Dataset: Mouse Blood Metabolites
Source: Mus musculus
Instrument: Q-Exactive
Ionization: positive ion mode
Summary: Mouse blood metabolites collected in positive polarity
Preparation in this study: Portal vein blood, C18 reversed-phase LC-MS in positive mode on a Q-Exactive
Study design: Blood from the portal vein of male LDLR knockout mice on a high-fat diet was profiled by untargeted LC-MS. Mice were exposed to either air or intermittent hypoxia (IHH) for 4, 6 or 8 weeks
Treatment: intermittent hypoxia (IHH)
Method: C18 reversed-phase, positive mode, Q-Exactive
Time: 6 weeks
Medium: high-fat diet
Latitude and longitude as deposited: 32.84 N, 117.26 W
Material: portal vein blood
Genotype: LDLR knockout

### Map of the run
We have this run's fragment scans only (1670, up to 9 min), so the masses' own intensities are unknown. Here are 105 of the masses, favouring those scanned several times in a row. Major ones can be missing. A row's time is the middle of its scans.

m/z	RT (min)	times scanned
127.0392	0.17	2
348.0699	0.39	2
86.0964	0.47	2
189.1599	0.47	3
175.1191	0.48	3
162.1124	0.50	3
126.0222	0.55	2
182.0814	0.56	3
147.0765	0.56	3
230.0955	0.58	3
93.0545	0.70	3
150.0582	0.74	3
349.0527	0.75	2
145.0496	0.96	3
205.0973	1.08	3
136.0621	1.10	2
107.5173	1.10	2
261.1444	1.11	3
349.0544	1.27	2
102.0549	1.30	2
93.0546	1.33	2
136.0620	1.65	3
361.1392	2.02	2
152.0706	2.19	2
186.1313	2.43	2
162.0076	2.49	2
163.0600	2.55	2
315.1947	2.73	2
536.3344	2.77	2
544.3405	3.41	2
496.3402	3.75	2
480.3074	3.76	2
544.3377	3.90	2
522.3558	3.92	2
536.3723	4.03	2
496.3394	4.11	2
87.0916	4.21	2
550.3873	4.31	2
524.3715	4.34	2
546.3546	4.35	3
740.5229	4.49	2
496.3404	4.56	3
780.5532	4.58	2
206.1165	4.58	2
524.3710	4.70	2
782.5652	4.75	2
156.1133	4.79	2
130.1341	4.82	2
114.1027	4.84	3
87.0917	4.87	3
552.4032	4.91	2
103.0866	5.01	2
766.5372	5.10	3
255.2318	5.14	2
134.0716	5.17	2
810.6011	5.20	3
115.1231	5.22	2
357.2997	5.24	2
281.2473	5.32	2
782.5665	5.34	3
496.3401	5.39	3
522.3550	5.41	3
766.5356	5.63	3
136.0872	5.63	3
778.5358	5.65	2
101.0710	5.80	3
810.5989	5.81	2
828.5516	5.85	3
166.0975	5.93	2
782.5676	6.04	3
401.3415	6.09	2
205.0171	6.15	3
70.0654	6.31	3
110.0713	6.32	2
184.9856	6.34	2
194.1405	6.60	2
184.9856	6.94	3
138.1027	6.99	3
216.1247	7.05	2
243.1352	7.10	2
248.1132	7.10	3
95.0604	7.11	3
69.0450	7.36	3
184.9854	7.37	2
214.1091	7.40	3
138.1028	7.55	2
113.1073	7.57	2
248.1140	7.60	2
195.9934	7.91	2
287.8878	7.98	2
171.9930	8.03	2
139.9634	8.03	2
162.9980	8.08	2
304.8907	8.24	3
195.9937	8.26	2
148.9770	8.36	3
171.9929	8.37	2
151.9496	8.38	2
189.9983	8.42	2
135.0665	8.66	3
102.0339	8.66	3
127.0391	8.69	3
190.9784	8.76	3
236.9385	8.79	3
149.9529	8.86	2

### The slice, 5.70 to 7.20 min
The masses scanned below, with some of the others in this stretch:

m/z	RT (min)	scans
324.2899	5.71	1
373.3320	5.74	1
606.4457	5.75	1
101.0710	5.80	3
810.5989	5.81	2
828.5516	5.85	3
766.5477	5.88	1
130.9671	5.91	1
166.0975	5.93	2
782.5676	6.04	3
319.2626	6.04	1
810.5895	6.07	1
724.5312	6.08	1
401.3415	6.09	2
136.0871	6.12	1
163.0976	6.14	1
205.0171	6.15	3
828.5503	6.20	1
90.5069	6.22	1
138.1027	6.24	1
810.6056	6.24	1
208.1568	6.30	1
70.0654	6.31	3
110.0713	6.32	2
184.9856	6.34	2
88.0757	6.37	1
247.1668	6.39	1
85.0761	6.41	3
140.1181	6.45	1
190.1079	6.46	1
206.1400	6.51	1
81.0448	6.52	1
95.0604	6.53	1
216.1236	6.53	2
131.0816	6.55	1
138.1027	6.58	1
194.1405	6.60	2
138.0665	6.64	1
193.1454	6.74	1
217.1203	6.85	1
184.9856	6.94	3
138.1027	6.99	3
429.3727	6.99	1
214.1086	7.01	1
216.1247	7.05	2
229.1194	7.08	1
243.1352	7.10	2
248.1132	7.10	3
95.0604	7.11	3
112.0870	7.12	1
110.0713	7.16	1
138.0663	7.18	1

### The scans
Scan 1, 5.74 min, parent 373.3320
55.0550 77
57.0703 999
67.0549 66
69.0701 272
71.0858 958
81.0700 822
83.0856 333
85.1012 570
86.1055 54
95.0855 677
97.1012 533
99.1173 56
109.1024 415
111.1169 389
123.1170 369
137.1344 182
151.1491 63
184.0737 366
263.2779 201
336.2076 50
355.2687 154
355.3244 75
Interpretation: Best formula C22H44O4 as [M+H]+; not identified further.
Peak formulas, by exact mass: 55.0550: C4H7+ | 57.0703: C4H9+ | 67.0549: C5H7+ | 69.0701: C5H9+ | 71.0858: C5H11+ | 81.0700: C6H9+ | 83.0856: C6H11+ | 85.1012: C6H13+ | 95.0855: C7H11+ | 97.1012: C7H13+ | 99.1173: C7H15+ | 111.1169: C8H15+ | 123.1170: C9H15+ | 151.1491: C11H19+

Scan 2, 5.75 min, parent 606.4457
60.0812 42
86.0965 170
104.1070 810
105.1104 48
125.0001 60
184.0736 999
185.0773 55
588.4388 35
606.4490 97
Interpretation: Level 3: LPC 24:1 | C32H64NO7P | [M+H]+.
Peak formulas, by exact mass: 60.0812: C3H10N+ | 86.0965: C5H12N+ | 104.1070: C5H14NO+ | 125.0001: C2H6O4P+ | 184.0736: C5H15NO4P+ | 606.4490: C32H65NO7P+ precursor

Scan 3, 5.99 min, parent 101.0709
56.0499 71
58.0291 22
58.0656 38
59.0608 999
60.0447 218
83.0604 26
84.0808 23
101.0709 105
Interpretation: C4H9N2O+; most likely C4H8N2O as [M+H]+. No structure assigned.
Peak formulas, by exact mass: 56.0499: C3H6N+ (CH3NO lost) | 59.0608: C2H7N2+ (C2H2O lost) | 60.0447: C2H6NO+ (C2H3N lost) | 101.0709: C4H9N2O+ precursor

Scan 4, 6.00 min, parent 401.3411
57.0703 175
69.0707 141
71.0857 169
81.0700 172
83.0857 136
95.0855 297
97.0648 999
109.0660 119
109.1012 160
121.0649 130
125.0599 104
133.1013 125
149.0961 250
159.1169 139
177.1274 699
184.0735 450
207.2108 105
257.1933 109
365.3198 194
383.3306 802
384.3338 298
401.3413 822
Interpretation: Level 3: C27H44O2 | [M+H]+ | 7-alpha-hydroxy-4-cholesten-3-one or isomer | C1(C(C)CCCC(C)C)CCC2C3C(O)CC4=CC(=O)CCC4(C)C3CCC12C Could also be 7alpha-Hydroxy-4-cholesten-3-one (CC(C)CCCC(C)C1CCC2C3C(O)C=C4CC(=O)CCC4(C)C3CCC12C). Class: Lipids and lipid-like molecules > Steroids and steroid derivatives.
Peak formulas, by exact mass: 71.0857: C5H11+ | 81.0700: C6H9+ | 83.0857: C6H11+ | 95.0855: C7H11+ | 97.0648: C6H9O+ | 109.1012: C8H13+ | 121.0649: C8H9O+ | 125.0599: C7H9O2+ | 149.0961: C10H13O+ | 177.1274: C12H17O+ | 207.2108: C15H27+ | 365.3198: C27H41+ (2 H2O lost) | 383.3306: C27H43O+ (H2O lost) | 401.3413: C27H45O2+ precursor

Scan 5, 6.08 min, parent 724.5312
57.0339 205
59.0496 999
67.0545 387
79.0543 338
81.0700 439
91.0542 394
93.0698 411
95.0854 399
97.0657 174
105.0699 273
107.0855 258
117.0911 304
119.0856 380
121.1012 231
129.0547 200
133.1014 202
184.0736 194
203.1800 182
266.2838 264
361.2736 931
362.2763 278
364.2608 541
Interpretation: Composition C41H75NO7P+; not identified further. Likely class: Glycerophospholipids.
Peak formulas, by exact mass: 57.0339: C3H5O+ | 59.0496: C3H7O+ | 67.0545: C5H7+ | 79.0543: C6H7+ | 81.0700: C6H9+ | 91.0542: C7H7+ | 93.0698: C7H9+ | 95.0854: C7H11+ | 97.0657: C6H9O+ | 105.0699: C8H9+ | 107.0855: C8H11+ | 117.0911: C6H13O2+ | 119.0856: C9H11+ | 121.1012: C9H13+ | 129.0547: C6H9O3+ | 133.1014: C10H13+ | 184.0736: C5H15NO4P+ | 203.1800: C15H23+ | 266.2838: C18H36N+ | 361.2736: C23H37O3+ | 364.2608: C18H39NO4P+

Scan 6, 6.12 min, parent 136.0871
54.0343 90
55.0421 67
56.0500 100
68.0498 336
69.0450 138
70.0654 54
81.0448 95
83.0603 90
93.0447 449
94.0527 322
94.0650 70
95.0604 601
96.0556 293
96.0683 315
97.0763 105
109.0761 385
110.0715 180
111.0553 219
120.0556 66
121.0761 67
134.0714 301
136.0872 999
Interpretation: Composition C7H10N3+; not identified further.
Peak formulas, by exact mass: 54.0343: C3H4N+ (C4H6N2 lost) | 56.0500: C3H6N+ (C4H4N2 lost) | 68.0498: C4H6N+ (C3H4N2 lost) | 69.0450: C3H5N2+ (C4H5N lost) | 70.0654: C4H8N+ (C3H2N2 lost) | 81.0448: C4H5N2+ (C3H5N lost) | 83.0603: C4H7N2+ (C3H3N lost) | 93.0447: C5H5N2+ (C2H5N lost) | 94.0527: C5H6N2+• | 94.0650: C6H8N+ (CH2N2 lost) | 95.0604: C5H7N2+ (C2H3N lost) | 96.0556: C4H6N3+ (C3H4 lost) | 97.0763: C5H9N2+ (C2HN lost) | 109.0761: C6H9N2+ (HCN lost) | 110.0715: C5H8N3+ (C2H2 lost) | 120.0556: C6H6N3+ (CH4 lost) | 136.0872: C7H10N3+ precursor

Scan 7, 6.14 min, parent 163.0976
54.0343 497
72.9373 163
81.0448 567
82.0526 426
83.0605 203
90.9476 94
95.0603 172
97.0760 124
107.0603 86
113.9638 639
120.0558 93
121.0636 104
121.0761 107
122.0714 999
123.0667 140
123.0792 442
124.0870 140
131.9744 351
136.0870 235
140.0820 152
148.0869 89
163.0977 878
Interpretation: Composition C8H11N4+; not identified further.
Peak formulas, by exact mass: 54.0343: C3H4N+ | 81.0448: C4H5N2+ (C4H6N2 lost) | 83.0605: C4H7N2+ (C4H4N2 lost) | 95.0603: C5H7N2+ (C3H4N2 lost) | 97.0760: C5H9N2+ (C3H2N2 lost) | 107.0603: C6H7N2+ (C2H4N2 lost) | 120.0558: C6H6N3+ (C2H5N lost) | 121.0636: C6H7N3+• | 121.0761: C7H9N2+ (CH2N2 lost) | 122.0714: C6H8N3+ (C2H3N lost) | 123.0667: C5H7N4+ (C3H4 lost) | 123.0792: C6H9N3+• | 124.0870: C6H10N3+ (C2HN lost) | 136.0870: C7H10N3+ (HCN lost) | 163.0977: C8H11N4+ precursor

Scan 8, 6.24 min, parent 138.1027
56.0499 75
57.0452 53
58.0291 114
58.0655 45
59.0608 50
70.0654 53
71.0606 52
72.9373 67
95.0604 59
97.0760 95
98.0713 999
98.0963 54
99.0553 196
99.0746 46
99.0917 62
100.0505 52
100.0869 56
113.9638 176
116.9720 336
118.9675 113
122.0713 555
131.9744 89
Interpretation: Composition C7H12N3+; not identified further.
Peak formulas, by exact mass: 56.0499: C3H6N+ (C4H6N2 lost) | 57.0452: C2H5N2+ (C5H7N lost) | 58.0655: C3H8N+ (C4H4N2 lost) | 59.0608: C2H7N2+ (C5H5N lost) | 70.0654: C4H8N+ (C3H4N2 lost) | 71.0606: C3H7N2+ (C4H5N lost) | 95.0604: C5H7N2+ (C2H5N lost) | 97.0760: C5H9N2+ (C2H3N lost) | 98.0713: C4H8N3+ (C3H4 lost) | 98.0963: C6H12N+ (CN2 lost) | 99.0917: C5H11N2+ (C2HN lost) | 100.0869: C4H10N3+ (C3H2 lost) | 122.0713: C6H8N3+ (CH4 lost)

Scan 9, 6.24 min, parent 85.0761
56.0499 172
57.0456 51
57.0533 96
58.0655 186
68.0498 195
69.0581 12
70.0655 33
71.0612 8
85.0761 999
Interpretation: Composition C4H9N2+; not identified further.
Peak formulas, by exact mass: 56.0499: C3H6N+ (CH3N lost) | 57.0456: C2H5N2+ (C2H4 lost) | 58.0655: C3H8N+ (HCN lost) | 68.0498: C4H6N+ (NH3 lost) | 71.0612: C3H7N2+ (CH2 lost) | 85.0761: C4H9N2+ precursor

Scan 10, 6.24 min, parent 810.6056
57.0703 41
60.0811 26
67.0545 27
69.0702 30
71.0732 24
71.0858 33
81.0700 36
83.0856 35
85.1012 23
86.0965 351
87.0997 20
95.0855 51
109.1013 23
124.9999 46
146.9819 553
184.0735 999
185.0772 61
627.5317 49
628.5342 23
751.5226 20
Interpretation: C46H85NO8P+; most likely C46H84NO8P as [M+H]+. No structure assigned. Likely class: Glycerophospholipids.
Peak formulas, by exact mass: 57.0703: C4H9+ | 86.0965: C5H12N+ | 95.0855: C7H11+ | 124.9999: C2H6O4P+ | 184.0735: C5H15NO4P+ | 627.5317: C41H71O4+

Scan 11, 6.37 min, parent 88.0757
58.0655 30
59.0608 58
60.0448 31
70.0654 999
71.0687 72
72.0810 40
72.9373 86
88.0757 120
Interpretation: C4H10NO+; most likely C4H9NO as [M+H]+. No structure assigned.
Peak formulas, by exact mass: 70.0654: C4H8N+ (H2O lost) | 88.0757: C4H10NO+ precursor
Candidates for C4H9NO [M+H]+, with the chance of each: 13% 4-Aminobutanal, NCCCC=O | 87% none of these

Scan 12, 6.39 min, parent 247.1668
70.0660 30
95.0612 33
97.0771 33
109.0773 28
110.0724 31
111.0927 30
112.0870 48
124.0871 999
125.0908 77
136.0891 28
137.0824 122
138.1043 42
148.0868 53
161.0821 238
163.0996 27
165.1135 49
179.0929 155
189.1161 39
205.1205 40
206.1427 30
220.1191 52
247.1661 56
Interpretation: Composition C12H19N6+; not identified further.
Peak formulas, by exact mass: 112.0870: C5H10N3+ | 124.0871: C6H10N3+ | 137.0824: C6H9N4+ | 148.0868: C8H10N3+ (C4H9N3 lost) | 161.0821: C8H9N4+ (C4H10N2 lost) | 165.1135: C8H13N4+ (C4H6N2 lost) | 247.1661: C12H19N6+ precursor

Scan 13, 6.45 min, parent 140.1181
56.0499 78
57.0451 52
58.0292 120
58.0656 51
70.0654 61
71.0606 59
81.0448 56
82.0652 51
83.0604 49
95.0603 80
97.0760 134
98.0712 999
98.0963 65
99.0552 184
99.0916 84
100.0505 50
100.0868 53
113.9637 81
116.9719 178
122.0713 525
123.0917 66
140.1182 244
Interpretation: C7H14N3+; most likely C7H13N3 as [M+H]+. No structure assigned.
Peak formulas, by exact mass: 56.0499: C3H6N+ (C4H8N2 lost) | 57.0451: C2H5N2+ (C5H9N lost) | 58.0656: C3H8N+ (C4H6N2 lost) | 70.0654: C4H8N+ (C3H6N2 lost) | 71.0606: C3H7N2+ (C4H7N lost) | 81.0448: C4H5N2+ (C3H9N lost) | 82.0652: C5H8N+ (C2H6N2 lost) | 83.0604: C4H7N2+ (C3H7N lost) | 95.0603: C5H7N2+ (C2H7N lost) | 97.0760: C5H9N2+ (C2H5N lost) | 98.0712: C4H8N3+ (C3H6 lost) | 98.0963: C6H12N+ (CH2N2 lost) | 99.0916: C5H11N2+ (C2H3N lost) | 100.0868: C4H10N3+ (C3H4 lost) | 123.0917: C7H11N2+ (NH3 lost) | 140.1182: C7H14N3+ precursor

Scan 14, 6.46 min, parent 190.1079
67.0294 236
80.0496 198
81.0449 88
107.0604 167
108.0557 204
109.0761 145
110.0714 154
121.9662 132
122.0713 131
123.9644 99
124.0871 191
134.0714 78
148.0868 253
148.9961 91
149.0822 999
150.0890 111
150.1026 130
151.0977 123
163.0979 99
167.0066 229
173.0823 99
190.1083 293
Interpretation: Composition C9H12N5+; not identified further.
Peak formulas, by exact mass: 67.0294: C3H3N2+ | 80.0496: C5H6N+ | 81.0449: C4H5N2+ | 107.0604: C6H7N2+ (C3H5N3 lost) | 108.0557: C5H6N3+ (C4H6N2 lost) | 109.0761: C6H9N2+ (C3H3N3 lost) | 110.0714: C5H8N3+ (C4H4N2 lost) | 122.0713: C6H8N3+ (C3H4N2 lost) | 124.0871: C6H10N3+ (C3H2N2 lost) | 134.0714: C7H8N3+ (C2H4N2 lost) | 148.0868: C8H10N3+ (CH2N2 lost) | 149.0822: C7H9N4+ (C2H3N lost) | 150.1026: C8H12N3+ (CN2 lost) | 151.0977: C7H11N4+ (C2HN lost) | 163.0979: C8H11N4+ (HCN lost) | 173.0823: C9H9N4+ (NH3 lost) | 190.1083: C9H12N5+ precursor

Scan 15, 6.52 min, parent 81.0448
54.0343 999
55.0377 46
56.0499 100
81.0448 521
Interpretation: C4H5N2+; most likely C4H4N2 as [M+H]+. No structure assigned.
Peak formulas, by exact mass: 54.0343: C3H4N+ (HCN lost) | 81.0448: C4H5N2+ precursor
Candidates for C4H4N2 [M+H]+, with the chance of each: 19% Pyrazine, c1cnccn1 | 19% Pyrimidine, c1cncnc1 | 8% Pyridazine, c1ccnnc1 | 54% none of these

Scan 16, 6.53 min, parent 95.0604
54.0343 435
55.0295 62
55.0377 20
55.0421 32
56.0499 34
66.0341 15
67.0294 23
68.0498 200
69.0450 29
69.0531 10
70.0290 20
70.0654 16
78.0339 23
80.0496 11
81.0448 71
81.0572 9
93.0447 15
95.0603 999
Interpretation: Composition C5H7N2+; not identified further.
Peak formulas, by exact mass: 54.0343: C3H4N+ (C2H3N lost) | 55.0295: C2H3N2+ (C3H4 lost) | 56.0499: C3H6N+ (C2HN lost) | 67.0294: C3H3N2+ (C2H4 lost) | 68.0498: C4H6N+ (HCN lost) | 69.0450: C3H5N2+ (C2H2 lost) | 78.0339: C5H4N+ (NH3 lost) | 81.0448: C4H5N2+ (CH2 lost) | 95.0603: C5H7N2+ precursor

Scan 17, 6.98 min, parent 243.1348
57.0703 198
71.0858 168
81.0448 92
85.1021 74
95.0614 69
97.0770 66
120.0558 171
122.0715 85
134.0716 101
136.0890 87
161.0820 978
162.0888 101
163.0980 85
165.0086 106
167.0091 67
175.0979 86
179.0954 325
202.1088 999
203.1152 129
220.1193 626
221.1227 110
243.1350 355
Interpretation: Composition C12H15N6+; not identified further. Another ion of the same compound would help confirm this.
Peak formulas, by exact mass: 57.0703: C4H9+ | 71.0858: C5H11+ | 81.0448: C4H5N2+ | 95.0614: C5H7N2+ | 97.0770: C5H9N2+ | 120.0558: C6H6N3+ | 122.0715: C6H8N3+ | 134.0716: C7H8N3+ | 161.0820: C8H9N4+ (C4H6N2 lost) | 163.0980: C8H11N4+ (C4H4N2 lost) | 175.0979: C9H11N4+ (C3H4N2 lost) | 202.1088: C10H12N5+ (C2H3N lost) | 243.1350: C12H15N6+ precursor

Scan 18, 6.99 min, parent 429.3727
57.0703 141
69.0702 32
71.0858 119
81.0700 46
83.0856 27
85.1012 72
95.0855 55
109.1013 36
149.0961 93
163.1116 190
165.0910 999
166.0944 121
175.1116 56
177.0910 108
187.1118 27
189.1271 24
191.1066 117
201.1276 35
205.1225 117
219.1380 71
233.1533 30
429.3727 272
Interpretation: Composition C29H49O2+; not identified further. Likely class: Prenol lipids.
Peak formulas, by exact mass: 57.0703: C4H9+ | 71.0858: C5H11+ | 81.0700: C6H9+ | 85.1012: C6H13+ | 95.0855: C7H11+ | 149.0961: C10H13O+ | 163.1116: C11H15O+ | 165.0910: C10H13O2+ | 175.1116: C12H15O+ | 177.0910: C11H13O2+ | 191.1066: C12H15O2+ | 205.1225: C13H17O2+ | 219.1380: C14H19O2+ | 429.3727: C29H49O2+ precursor
Candidates, with the chance of each: 12% Cc1c(C)c2c(c(C)c1O)C=CC(C)(CCCC(C)CCCC(C)CCCC(C)C)O2 as [M+H]+ | 9% Tocopherylquinone, CC1=C(C)C(=O)C(CCC(C)(O)CCCC(C)CCCC(C)CCCC(C)C)=C(C)C1=O as [M+H-H2O]+ | 4% Cc1c(C)c2c(c(C)c1O)CCC(C)(CCCC(C)CCCC(C)CCCC(C)(C)O)O2 as [M+H-H2O]+ | 3% 13-hydroxy-alpha-tocopherol, Cc1c(C)c2c(c(C)c1O)CCC(C)(CCCC(C)CCCC(C)CCCC(C)CO)O2 as [M+H-H2O]+ | 72% none of these

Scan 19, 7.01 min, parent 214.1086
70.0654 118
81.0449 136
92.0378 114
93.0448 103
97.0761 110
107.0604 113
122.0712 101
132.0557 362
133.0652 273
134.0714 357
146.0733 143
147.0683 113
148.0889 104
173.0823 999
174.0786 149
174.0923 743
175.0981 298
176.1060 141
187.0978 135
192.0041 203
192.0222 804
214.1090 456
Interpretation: Composition C11H12N5+; not identified further.
Peak formulas, by exact mass: 70.0654: C4H8N+ | 81.0449: C4H5N2+ | 92.0378: C5H4N2+• | 93.0448: C5H5N2+ | 97.0761: C5H9N2+ | 107.0604: C6H7N2+ | 122.0712: C6H8N3+ (C5H4N2 lost) | 132.0557: C7H6N3+ (C4H6N2 lost) | 134.0714: C7H8N3+ (C4H4N2 lost) | 173.0823: C9H9N4+ (C2H3N lost) | 174.0786: C8H8N5+ (C3H4 lost) | 187.0978: C10H11N4+ (HCN lost) | 214.1090: C11H12N5+ precursor

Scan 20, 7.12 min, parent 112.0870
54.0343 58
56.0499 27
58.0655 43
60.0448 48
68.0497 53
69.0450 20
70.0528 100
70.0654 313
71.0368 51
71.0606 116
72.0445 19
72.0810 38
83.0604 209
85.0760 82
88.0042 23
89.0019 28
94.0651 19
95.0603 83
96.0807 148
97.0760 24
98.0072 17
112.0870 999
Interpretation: Composition C5H10N3+; not identified further.
Peak formulas, by exact mass: 54.0343: C3H4N+ (C2H6N2 lost) | 56.0499: C3H6N+ (C2H4N2 lost) | 58.0655: C3H8N+ (C2H2N2 lost) | 68.0497: C4H6N+ (CH4N2 lost) | 69.0450: C3H5N2+ (C2H5N lost) | 70.0654: C4H8N+ (CH2N2 lost) | 71.0606: C3H7N2+ (C2H3N lost) | 72.0810: C4H10N+ (CN2 lost) | 83.0604: C4H7N2+ (CH3N lost) | 85.0760: C4H9N2+ (HCN lost) | 95.0603: C5H7N2+ (NH3 lost) | 112.0870: C5H10N3+ precursor

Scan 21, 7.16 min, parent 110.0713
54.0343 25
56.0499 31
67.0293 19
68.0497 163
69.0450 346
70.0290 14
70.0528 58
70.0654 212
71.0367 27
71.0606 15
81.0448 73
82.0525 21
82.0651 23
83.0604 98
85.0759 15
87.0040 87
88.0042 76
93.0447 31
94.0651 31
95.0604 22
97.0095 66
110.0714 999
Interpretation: Composition C5H8N3+; not identified further.
Peak formulas, by exact mass: 54.0343: C3H4N+ (C2H4N2 lost) | 56.0499: C3H6N+ (C2H2N2 lost) | 67.0293: C3H3N2+ (C2H5N lost) | 68.0497: C4H6N+ (CH2N2 lost) | 69.0450: C3H5N2+ (C2H3N lost) | 70.0654: C4H8N+ (CN2 lost) | 71.0606: C3H7N2+ (C2HN lost) | 81.0448: C4H5N2+ (CH3N lost) | 83.0604: C4H7N2+ (HCN lost) | 93.0447: C5H5N2+ (NH3 lost) | 110.0714: C5H8N3+ precursor

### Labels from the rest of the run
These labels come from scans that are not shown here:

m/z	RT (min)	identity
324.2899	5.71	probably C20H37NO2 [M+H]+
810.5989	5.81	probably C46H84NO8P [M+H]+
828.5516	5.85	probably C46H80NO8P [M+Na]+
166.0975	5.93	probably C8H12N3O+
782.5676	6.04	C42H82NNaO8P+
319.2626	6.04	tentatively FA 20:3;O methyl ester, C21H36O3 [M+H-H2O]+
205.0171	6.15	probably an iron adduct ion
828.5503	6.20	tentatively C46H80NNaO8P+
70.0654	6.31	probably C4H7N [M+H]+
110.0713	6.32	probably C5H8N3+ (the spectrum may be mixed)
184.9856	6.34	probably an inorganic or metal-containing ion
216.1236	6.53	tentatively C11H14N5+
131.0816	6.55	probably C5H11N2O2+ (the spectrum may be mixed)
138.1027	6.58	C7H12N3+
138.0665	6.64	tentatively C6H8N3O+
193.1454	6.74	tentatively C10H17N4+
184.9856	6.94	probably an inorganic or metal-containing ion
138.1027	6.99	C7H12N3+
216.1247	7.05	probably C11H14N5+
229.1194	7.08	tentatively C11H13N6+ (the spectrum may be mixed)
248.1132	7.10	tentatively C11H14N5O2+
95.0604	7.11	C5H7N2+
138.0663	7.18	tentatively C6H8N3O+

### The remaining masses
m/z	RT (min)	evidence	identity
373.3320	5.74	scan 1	probably C22H44O4 [M+H]+
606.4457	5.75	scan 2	LPC 24:1, C32H64NO7P [M+H]+
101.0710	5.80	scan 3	probably C4H8N2O [M+H]+
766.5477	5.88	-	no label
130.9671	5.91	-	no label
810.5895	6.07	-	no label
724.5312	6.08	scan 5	C41H75NO7P+
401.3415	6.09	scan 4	tentatively 7-alpha-hydroxy-4-cholesten-3-one or an isomer, C27H44O2 [M+H]+
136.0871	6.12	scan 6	C7H10N3+
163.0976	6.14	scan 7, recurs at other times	C8H11N4+ (perhaps background, or a peak's tail)
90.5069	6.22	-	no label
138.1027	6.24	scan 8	C7H12N3+
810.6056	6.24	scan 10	probably C46H84NO8P [M+H]+
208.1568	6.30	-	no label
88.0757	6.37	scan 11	probably C4H9NO [M+H]+
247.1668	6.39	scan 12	C12H19N6+
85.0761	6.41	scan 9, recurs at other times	C4H9N2+ (perhaps background, or a peak's tail)
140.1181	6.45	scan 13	probably C7H13N3 [M+H]+
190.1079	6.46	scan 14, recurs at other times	C9H12N5+ (perhaps background, or a peak's tail)
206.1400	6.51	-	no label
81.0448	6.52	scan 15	probably C4H4N2 [M+H]+
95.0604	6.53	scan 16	C5H7N2+
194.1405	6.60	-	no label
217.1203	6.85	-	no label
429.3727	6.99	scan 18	C29H49O2+
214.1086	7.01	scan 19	C11H12N5+
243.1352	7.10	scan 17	probably C12H15N6+
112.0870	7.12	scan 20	C5H10N3+
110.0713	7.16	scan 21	C5H8N3+